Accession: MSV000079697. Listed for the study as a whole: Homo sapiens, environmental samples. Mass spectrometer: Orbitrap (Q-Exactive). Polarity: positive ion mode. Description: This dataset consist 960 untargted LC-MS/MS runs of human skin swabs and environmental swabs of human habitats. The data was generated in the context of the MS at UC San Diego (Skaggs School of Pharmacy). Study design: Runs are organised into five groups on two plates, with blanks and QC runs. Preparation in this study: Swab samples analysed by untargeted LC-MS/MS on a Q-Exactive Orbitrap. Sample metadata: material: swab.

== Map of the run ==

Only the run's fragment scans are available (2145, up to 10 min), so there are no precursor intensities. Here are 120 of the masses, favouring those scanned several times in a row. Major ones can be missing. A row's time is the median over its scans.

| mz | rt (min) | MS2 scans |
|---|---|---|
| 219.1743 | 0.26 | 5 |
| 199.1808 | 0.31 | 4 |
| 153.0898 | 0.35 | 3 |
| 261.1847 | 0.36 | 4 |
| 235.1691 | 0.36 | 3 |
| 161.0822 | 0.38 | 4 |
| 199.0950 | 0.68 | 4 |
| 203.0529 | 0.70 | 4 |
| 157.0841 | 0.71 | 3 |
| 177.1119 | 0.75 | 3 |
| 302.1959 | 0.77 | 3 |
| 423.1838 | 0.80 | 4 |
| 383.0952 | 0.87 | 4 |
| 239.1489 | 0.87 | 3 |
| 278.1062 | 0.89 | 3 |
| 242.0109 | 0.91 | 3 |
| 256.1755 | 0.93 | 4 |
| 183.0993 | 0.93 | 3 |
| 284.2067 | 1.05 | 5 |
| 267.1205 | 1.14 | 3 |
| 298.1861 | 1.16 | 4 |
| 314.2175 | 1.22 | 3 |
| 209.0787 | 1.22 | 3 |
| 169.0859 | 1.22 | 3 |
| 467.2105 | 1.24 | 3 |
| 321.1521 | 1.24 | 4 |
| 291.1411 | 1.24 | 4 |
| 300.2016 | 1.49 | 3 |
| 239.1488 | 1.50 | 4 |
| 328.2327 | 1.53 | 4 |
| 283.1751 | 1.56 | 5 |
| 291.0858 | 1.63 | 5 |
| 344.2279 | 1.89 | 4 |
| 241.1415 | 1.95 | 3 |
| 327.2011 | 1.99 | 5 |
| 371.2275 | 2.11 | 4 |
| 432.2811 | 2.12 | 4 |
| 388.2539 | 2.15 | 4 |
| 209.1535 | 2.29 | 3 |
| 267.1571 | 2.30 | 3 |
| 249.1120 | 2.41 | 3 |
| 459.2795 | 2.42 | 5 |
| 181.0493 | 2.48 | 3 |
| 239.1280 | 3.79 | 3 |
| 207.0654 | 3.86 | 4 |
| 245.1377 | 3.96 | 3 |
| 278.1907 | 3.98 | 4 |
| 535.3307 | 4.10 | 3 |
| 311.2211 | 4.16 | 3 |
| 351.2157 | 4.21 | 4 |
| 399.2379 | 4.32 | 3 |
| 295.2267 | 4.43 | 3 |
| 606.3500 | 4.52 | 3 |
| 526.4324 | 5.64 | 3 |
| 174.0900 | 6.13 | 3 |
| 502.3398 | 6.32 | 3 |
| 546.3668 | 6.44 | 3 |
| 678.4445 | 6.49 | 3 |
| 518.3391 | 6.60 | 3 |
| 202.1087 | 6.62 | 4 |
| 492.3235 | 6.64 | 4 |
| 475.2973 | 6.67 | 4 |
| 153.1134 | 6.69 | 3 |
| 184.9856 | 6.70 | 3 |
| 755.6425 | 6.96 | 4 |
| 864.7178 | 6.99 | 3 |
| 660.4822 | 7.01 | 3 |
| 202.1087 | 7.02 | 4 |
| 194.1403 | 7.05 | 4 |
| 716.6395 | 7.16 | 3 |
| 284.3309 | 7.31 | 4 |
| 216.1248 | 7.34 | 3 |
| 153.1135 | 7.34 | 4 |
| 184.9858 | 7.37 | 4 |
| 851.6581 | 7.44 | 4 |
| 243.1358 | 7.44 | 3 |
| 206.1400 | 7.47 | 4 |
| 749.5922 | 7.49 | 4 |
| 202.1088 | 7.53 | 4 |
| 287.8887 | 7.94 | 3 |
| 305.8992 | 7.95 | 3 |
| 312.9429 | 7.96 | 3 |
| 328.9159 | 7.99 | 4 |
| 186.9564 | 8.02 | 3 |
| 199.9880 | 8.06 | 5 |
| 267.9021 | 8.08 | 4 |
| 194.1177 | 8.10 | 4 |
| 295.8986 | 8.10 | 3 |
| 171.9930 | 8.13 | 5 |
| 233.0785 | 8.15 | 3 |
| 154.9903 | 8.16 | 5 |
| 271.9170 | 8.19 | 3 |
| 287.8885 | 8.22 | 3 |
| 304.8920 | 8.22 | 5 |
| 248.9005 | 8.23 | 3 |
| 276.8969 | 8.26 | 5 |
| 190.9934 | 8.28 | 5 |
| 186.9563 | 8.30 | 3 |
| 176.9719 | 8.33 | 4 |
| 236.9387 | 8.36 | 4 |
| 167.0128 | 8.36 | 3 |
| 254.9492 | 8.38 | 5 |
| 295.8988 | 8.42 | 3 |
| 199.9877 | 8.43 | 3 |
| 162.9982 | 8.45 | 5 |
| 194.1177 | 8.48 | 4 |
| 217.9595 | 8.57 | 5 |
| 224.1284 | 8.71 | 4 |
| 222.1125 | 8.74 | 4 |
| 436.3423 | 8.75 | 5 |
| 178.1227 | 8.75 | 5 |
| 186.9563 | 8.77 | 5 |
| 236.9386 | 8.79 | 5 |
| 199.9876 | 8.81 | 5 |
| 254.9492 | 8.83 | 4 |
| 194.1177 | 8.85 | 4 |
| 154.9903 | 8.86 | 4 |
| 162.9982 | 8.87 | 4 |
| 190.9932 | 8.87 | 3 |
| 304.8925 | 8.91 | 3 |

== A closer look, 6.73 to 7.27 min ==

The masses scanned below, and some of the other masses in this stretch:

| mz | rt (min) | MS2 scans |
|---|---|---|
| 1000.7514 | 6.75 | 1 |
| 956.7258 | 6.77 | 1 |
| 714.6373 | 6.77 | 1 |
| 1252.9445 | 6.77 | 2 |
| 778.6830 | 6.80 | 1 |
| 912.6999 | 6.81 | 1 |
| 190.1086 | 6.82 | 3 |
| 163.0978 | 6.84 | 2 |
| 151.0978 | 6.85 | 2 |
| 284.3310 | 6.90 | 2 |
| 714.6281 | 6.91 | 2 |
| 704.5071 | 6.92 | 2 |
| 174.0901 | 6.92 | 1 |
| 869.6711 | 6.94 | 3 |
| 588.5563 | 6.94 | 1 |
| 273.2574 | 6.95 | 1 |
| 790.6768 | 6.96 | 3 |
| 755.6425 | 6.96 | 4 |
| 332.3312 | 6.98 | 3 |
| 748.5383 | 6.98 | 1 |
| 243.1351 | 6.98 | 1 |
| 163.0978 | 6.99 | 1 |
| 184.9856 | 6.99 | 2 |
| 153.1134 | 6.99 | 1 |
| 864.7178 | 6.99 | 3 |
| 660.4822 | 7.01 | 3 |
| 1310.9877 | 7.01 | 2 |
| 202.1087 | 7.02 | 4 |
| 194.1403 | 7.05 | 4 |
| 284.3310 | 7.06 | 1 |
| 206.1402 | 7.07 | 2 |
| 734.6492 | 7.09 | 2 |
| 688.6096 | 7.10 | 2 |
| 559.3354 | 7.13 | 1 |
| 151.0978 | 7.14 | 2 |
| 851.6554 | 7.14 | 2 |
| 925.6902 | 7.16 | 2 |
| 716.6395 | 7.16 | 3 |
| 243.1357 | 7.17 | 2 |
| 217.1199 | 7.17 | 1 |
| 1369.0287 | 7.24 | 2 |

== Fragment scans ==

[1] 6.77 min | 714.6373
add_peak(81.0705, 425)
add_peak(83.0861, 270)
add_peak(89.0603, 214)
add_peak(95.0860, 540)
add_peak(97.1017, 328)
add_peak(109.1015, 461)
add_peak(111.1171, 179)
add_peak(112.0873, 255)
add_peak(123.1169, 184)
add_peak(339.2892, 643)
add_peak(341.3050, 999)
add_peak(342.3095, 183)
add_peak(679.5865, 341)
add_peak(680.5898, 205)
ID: Small ions: 109.1015 C8H13+, 97.1017 C7H13+, 95.0860 C7H11+, 83.0861 C6H11+, 81.0705 C6H9+.

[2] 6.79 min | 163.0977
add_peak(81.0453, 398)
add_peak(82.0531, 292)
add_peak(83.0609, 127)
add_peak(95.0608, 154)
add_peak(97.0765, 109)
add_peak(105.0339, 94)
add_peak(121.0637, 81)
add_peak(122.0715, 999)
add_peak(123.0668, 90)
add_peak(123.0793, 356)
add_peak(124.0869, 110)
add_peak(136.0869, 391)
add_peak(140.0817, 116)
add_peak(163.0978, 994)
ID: Composition C8H11N4+; not identified further.

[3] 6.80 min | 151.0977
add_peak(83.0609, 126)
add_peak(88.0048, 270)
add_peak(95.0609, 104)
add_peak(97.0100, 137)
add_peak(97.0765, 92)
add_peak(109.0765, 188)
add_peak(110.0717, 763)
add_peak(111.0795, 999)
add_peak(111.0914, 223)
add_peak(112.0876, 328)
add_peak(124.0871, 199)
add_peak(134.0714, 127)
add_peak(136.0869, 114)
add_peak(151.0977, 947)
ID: Composition C7H11N4+; not identified further.

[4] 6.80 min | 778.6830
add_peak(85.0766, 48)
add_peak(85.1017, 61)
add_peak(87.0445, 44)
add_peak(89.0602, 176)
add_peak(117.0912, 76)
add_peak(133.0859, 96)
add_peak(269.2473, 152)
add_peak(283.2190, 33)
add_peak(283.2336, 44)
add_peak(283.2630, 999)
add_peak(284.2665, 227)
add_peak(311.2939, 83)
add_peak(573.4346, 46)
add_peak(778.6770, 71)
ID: Small ions: 89.0602 C4H9O2+, 85.1017 C6H13+. Commonly read as 89.0602 (polyethylene glycol unit), though other structures fit.

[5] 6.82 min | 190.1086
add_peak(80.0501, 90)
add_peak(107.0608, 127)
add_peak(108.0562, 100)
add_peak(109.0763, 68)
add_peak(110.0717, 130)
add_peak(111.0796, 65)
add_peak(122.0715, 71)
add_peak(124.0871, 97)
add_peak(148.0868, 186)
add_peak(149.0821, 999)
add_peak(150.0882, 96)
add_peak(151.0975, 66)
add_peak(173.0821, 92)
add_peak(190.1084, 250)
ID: Composition C9H12N5+; not identified further.

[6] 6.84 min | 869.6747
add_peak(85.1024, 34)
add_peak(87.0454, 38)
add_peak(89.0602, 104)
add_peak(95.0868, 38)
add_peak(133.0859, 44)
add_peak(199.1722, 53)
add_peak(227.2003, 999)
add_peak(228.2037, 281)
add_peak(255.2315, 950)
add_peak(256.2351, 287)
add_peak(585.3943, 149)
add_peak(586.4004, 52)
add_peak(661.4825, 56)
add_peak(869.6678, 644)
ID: Tentative composition C46H94NO13+. What was isolated is the M+1 isotope of that ion.

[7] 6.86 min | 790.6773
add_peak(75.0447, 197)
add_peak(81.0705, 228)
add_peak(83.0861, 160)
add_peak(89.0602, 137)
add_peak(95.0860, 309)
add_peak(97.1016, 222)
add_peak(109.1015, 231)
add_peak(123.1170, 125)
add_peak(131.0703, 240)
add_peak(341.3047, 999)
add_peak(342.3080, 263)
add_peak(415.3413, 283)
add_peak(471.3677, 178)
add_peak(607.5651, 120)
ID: Ion C45H92NO9+, likely [M+NH4]+ of C45H88O9; structure open.

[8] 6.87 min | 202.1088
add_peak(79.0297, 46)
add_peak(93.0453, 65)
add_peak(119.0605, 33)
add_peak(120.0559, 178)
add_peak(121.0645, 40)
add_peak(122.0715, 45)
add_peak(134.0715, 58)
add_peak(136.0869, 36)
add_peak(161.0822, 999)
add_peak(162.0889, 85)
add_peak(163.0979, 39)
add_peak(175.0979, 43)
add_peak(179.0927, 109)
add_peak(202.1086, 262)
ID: Fragment formulas: 161.0822 C8H9N4+, 134.0715 C7H8N3+, 122.0715 C6H8N3+, 120.0559 C6H6N3+, 93.0453 C5H5N2+, 79.0297 C4H3N2+. Composition C10H12N5+; not identified further.

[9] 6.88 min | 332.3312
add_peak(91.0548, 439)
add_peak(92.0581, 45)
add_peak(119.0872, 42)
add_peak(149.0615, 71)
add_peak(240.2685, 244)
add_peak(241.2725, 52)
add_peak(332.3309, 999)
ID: Fragment formulas: 240.2685 C16H34N+, 91.0548 C7H7+. Composition C23H42N+; not identified further. Class: Benzene and substituted derivatives.

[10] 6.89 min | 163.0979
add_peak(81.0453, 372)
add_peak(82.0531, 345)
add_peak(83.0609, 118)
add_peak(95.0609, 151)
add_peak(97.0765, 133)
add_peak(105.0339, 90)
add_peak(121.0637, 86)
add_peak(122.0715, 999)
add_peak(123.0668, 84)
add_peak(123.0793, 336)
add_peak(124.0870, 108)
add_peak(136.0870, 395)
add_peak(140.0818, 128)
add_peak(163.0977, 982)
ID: Composition C8H11N4+; not identified further.

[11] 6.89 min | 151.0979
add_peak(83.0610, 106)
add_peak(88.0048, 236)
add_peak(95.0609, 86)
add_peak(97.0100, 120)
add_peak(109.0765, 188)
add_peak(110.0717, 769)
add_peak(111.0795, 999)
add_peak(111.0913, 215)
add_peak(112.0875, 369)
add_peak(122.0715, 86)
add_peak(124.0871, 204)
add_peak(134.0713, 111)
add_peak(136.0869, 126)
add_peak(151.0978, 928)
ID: Composition C7H11N4+; not identified further.

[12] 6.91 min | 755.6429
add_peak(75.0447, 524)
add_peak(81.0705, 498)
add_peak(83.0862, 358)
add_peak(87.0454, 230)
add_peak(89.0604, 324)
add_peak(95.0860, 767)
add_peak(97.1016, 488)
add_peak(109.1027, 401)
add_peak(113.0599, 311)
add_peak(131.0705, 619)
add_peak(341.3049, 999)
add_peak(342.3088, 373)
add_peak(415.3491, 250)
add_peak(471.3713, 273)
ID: Small ions: 97.1016 C7H13+, 95.0860 C7H11+, 83.0862 C6H11+, 81.0705 C6H9+, 75.0447 C3H7O2+.

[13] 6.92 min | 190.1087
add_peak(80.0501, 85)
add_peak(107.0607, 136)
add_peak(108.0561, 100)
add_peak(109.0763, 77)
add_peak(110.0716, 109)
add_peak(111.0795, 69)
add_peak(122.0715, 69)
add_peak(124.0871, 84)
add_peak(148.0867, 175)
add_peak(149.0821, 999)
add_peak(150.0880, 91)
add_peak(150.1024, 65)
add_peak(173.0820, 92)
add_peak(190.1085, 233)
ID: Assigned ions: 149.0821 C7H9N4+, 148.0867 C8H10N3+, 110.0716 C5H8N3+, 107.0607 C6H7N2+. Composition C9H12N5+; not identified further.

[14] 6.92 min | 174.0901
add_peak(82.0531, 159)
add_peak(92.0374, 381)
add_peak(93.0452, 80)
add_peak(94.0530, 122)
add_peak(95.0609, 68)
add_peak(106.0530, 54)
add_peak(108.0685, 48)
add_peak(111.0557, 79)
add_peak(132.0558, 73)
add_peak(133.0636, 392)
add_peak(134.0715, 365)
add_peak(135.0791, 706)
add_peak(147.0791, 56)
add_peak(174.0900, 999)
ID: Unknown.

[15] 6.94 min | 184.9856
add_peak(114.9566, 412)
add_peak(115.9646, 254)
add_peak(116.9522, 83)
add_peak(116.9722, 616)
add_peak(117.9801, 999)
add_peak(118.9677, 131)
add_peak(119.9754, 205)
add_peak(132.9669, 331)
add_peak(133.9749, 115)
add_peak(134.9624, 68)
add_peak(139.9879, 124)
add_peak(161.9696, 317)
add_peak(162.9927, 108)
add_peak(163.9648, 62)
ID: Likely inorganic or metal-containing ion.

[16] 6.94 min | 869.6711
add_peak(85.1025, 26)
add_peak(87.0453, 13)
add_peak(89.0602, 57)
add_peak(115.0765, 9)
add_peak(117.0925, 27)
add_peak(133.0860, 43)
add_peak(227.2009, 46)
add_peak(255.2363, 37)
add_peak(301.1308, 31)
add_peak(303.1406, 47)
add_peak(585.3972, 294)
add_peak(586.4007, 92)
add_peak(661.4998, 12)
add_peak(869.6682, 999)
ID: Tentative composition C46H94NO13+. What was isolated is the M+1 isotope of that ion.

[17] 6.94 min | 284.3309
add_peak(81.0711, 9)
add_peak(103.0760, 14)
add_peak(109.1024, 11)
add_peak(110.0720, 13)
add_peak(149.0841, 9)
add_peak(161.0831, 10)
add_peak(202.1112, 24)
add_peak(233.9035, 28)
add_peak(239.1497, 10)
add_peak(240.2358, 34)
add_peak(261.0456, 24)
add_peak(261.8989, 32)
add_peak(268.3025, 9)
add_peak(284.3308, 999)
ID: Tentative composition C19H42N+. The call may need more than this one scan.

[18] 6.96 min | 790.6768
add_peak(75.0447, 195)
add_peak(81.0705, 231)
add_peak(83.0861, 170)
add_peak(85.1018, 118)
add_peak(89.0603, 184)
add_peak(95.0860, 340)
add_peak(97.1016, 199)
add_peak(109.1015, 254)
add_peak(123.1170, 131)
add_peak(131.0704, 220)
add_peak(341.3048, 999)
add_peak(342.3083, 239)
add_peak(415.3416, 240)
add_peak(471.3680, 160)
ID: Fragments: 341.3048 C21H41O3+, 109.1015 C8H13+, 95.0860 C7H11+. Ion C45H92NO9+, likely [M+NH4]+ of C45H88O9; structure open.

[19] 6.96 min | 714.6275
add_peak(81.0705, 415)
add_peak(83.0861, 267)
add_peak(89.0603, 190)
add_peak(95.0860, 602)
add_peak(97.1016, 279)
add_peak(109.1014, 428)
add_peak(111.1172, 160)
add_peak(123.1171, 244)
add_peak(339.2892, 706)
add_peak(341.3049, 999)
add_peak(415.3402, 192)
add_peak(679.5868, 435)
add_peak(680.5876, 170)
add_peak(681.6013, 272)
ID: Small ions: 109.1014 C8H13+, 97.1016 C7H13+, 95.0860 C7H11+, 83.0861 C6H11+, 81.0705 C6H9+. Formula candidates: C42H84NO7+, score 0.34.

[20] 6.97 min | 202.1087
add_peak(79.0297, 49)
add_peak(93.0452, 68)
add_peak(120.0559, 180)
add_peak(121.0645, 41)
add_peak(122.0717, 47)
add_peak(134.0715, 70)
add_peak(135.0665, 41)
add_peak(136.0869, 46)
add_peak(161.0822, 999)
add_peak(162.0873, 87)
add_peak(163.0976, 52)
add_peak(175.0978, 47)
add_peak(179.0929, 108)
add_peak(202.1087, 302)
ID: Composition C10H12N5+; not identified further.

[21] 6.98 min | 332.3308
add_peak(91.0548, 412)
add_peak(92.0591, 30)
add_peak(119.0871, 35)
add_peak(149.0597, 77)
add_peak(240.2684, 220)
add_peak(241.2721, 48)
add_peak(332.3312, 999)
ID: Assigned ions: 240.2684 C16H34N+, 91.0548 C7H7+. Composition C23H42N+; not identified further.

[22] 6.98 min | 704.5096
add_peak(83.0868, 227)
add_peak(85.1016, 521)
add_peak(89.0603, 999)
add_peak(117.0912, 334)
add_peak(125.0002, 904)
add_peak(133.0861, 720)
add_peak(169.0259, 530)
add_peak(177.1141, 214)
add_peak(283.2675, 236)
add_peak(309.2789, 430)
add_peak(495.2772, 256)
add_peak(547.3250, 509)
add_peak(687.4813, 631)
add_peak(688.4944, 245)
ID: Small ions: 89.0603 C4H9O2+, 85.1016 C6H13+. Commonly read as 89.0603 (polyethylene glycol unit), though other structures fit.

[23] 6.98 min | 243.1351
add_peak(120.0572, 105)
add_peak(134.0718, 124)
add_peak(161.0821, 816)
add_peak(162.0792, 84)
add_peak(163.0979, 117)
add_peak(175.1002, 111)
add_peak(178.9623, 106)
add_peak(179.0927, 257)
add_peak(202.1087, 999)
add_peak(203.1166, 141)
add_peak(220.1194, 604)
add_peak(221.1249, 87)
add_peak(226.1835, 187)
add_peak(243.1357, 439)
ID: Composition C12H15N6+; not identified further. This ion alone may not settle the call.

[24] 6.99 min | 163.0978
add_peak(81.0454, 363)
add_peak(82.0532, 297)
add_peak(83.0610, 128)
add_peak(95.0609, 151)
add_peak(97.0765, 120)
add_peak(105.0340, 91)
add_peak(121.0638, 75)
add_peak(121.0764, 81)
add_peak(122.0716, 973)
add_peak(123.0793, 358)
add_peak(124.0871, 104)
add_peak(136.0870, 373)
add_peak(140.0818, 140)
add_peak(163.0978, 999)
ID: Composition C8H11N4+; not identified further.

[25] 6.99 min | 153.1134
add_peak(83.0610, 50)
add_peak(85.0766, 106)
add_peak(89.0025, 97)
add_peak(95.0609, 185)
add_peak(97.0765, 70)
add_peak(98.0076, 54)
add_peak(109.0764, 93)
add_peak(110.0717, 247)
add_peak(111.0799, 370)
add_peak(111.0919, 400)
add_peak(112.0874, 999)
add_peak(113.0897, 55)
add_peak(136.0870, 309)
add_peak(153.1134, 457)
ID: Fragments: 136.0870 C7H10N3+, 112.0874 C5H10N3+, 111.0919 C6H11N2+. Composition C7H13N4+; not identified further.

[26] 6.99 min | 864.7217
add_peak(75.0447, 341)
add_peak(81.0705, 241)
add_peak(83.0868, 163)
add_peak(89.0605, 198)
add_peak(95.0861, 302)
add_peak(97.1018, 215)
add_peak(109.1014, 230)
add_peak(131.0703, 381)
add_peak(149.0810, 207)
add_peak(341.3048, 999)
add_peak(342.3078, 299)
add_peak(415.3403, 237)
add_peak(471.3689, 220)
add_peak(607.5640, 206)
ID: Tentative composition C50H99NNaO8+. This ion alone may not settle the call.

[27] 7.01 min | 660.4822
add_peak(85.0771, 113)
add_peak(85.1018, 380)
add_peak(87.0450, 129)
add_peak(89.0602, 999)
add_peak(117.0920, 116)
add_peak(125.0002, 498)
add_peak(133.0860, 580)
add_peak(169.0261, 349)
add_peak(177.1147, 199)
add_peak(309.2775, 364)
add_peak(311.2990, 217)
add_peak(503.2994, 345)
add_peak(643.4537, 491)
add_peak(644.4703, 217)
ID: Ion C32H71NO10P+, likely [M+NH4]+ of C32H67O10P; structure open.
Chance of each structure for C32H67O10P [M+NH4]+: 38% bis[2-[2-(2-decoxyethoxy)ethoxy]ethyl] hydrogen phosphate, CCCCCCCCCCOCCOCCOCCOP(=O)(O)OCCOCCOCCOCCCCCCCCCC | 62% not listed

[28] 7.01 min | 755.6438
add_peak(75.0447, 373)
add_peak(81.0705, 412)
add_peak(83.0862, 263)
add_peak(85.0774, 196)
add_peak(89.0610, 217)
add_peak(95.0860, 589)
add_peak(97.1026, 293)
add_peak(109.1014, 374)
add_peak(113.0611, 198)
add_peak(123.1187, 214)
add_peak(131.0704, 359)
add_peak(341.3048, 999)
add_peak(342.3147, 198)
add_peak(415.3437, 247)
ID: Small ions: 109.1014 C8H13+, 95.0860 C7H11+, 83.0862 C6H11+, 81.0705 C6H9+, 75.0447 C3H7O2+.

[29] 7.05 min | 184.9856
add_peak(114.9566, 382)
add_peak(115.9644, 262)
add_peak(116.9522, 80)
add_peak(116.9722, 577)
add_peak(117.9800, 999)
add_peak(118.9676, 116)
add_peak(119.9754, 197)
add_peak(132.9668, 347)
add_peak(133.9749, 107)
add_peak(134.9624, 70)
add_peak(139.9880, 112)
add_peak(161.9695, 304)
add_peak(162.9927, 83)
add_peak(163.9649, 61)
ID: Likely inorganic or metal-containing ion.

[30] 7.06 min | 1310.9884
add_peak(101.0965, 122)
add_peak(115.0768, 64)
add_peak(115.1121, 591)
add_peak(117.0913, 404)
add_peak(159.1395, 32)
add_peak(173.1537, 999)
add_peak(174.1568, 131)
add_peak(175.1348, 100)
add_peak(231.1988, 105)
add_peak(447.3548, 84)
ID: Small ions: 115.1121 C7H15O+, 101.0965 C6H13O+.

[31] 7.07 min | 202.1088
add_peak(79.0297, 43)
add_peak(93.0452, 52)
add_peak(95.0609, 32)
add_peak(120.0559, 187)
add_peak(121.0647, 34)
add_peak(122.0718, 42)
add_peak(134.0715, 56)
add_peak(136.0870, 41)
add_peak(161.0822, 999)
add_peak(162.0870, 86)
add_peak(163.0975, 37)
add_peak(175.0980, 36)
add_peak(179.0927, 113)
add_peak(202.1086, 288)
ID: Composition C10H12N5+; not identified further.

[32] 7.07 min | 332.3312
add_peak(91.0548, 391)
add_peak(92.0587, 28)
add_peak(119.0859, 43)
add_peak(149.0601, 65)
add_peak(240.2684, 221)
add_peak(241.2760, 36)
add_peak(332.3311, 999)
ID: Fragment formulas: 240.2684 C16H34N+, 119.0859 C9H11+, 91.0548 C7H7+. Composition C23H42N+; not identified further. Class: Benzene and substituted derivatives.

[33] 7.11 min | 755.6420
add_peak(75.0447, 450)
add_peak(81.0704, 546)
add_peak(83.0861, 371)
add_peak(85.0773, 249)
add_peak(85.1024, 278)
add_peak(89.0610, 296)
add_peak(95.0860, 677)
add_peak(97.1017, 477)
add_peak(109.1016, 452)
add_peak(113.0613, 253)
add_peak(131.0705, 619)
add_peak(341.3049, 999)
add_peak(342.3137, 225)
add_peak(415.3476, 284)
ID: Small ions: 109.1016 C8H13+, 97.1017 C7H13+, 95.0860 C7H11+, 81.0704 C6H9+, 75.0447 C3H7O2+.

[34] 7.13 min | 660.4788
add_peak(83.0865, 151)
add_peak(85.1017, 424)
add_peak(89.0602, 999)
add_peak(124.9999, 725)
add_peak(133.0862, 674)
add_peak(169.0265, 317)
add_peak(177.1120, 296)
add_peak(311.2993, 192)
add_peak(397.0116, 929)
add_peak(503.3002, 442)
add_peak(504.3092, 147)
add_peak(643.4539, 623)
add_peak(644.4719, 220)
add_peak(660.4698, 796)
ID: Neutral losses: NH3 to 643.4539. Small ions: 89.0602 C4H9O2+, 85.1017 C6H13+, 83.0865 C6H11+. Commonly read as 89.0602 (polyethylene glycol unit), though other structures fit.

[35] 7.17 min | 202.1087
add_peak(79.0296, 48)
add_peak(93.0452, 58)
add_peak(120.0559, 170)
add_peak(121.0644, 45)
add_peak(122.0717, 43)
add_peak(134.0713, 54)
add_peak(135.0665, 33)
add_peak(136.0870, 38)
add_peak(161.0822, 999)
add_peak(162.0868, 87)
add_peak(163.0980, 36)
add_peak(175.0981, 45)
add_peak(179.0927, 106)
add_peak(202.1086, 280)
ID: Assigned ions: 161.0822 C8H9N4+, 120.0559 C6H6N3+. Composition C10H12N5+; not identified further.

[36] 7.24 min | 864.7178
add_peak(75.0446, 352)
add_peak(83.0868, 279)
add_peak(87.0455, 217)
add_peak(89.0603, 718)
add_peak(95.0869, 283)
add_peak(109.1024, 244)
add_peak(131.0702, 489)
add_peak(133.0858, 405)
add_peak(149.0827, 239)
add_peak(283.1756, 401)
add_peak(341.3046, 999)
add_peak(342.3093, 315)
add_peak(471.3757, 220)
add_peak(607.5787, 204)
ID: Small ions: 89.0603 C4H9O2+, 75.0446 C3H7O2+. Commonly read as 89.0603 (polyethylene glycol unit), though other structures fit.

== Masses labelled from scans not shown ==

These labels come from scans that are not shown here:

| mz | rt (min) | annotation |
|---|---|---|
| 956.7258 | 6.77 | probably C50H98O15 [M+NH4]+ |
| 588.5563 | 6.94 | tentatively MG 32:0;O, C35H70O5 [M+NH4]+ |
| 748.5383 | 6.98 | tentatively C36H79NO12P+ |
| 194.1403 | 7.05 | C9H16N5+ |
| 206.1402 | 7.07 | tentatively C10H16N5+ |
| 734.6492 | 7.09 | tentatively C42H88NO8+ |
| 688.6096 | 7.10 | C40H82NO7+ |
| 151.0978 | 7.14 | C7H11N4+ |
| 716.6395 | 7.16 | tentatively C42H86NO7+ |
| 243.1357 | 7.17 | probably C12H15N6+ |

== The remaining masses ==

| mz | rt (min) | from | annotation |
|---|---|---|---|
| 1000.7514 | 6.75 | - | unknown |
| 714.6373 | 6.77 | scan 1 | unknown |
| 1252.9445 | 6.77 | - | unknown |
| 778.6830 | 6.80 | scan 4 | unknown |
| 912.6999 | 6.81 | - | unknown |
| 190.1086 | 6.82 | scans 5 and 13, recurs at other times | C9H12N5+ (perhaps background, or a peak's tail) |
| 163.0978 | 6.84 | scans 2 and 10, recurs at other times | C8H11N4+ (perhaps background, or a peak's tail) |
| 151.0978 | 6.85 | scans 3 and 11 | C7H11N4+ |
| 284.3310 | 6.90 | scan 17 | tentatively C19H42N+ |
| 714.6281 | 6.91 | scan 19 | unknown |
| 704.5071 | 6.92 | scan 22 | unknown |
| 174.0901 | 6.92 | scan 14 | unknown |
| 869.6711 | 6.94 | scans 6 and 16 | perhaps an isotope peak of C46H94NO13+ |
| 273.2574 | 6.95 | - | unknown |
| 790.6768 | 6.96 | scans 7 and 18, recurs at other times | probably C45H88O9 [M+NH4]+ (perhaps background, or a peak's tail) |
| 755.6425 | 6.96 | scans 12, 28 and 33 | unknown |
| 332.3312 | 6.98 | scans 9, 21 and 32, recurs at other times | C23H42N+ (perhaps background, or a peak's tail) |
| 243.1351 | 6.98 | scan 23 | probably C12H15N6+ |
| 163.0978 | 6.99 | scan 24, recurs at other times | C8H11N4+ (perhaps background, or a peak's tail) |
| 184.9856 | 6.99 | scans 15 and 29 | probably an inorganic or metal-containing ion |
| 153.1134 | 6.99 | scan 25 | C7H13N4+ |
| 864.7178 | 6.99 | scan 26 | tentatively C50H99NNaO8+ |
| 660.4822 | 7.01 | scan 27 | probably C32H67O10P [M+NH4]+ |
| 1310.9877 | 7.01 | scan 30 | unknown |
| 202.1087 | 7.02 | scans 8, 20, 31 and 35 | C10H12N5+ |
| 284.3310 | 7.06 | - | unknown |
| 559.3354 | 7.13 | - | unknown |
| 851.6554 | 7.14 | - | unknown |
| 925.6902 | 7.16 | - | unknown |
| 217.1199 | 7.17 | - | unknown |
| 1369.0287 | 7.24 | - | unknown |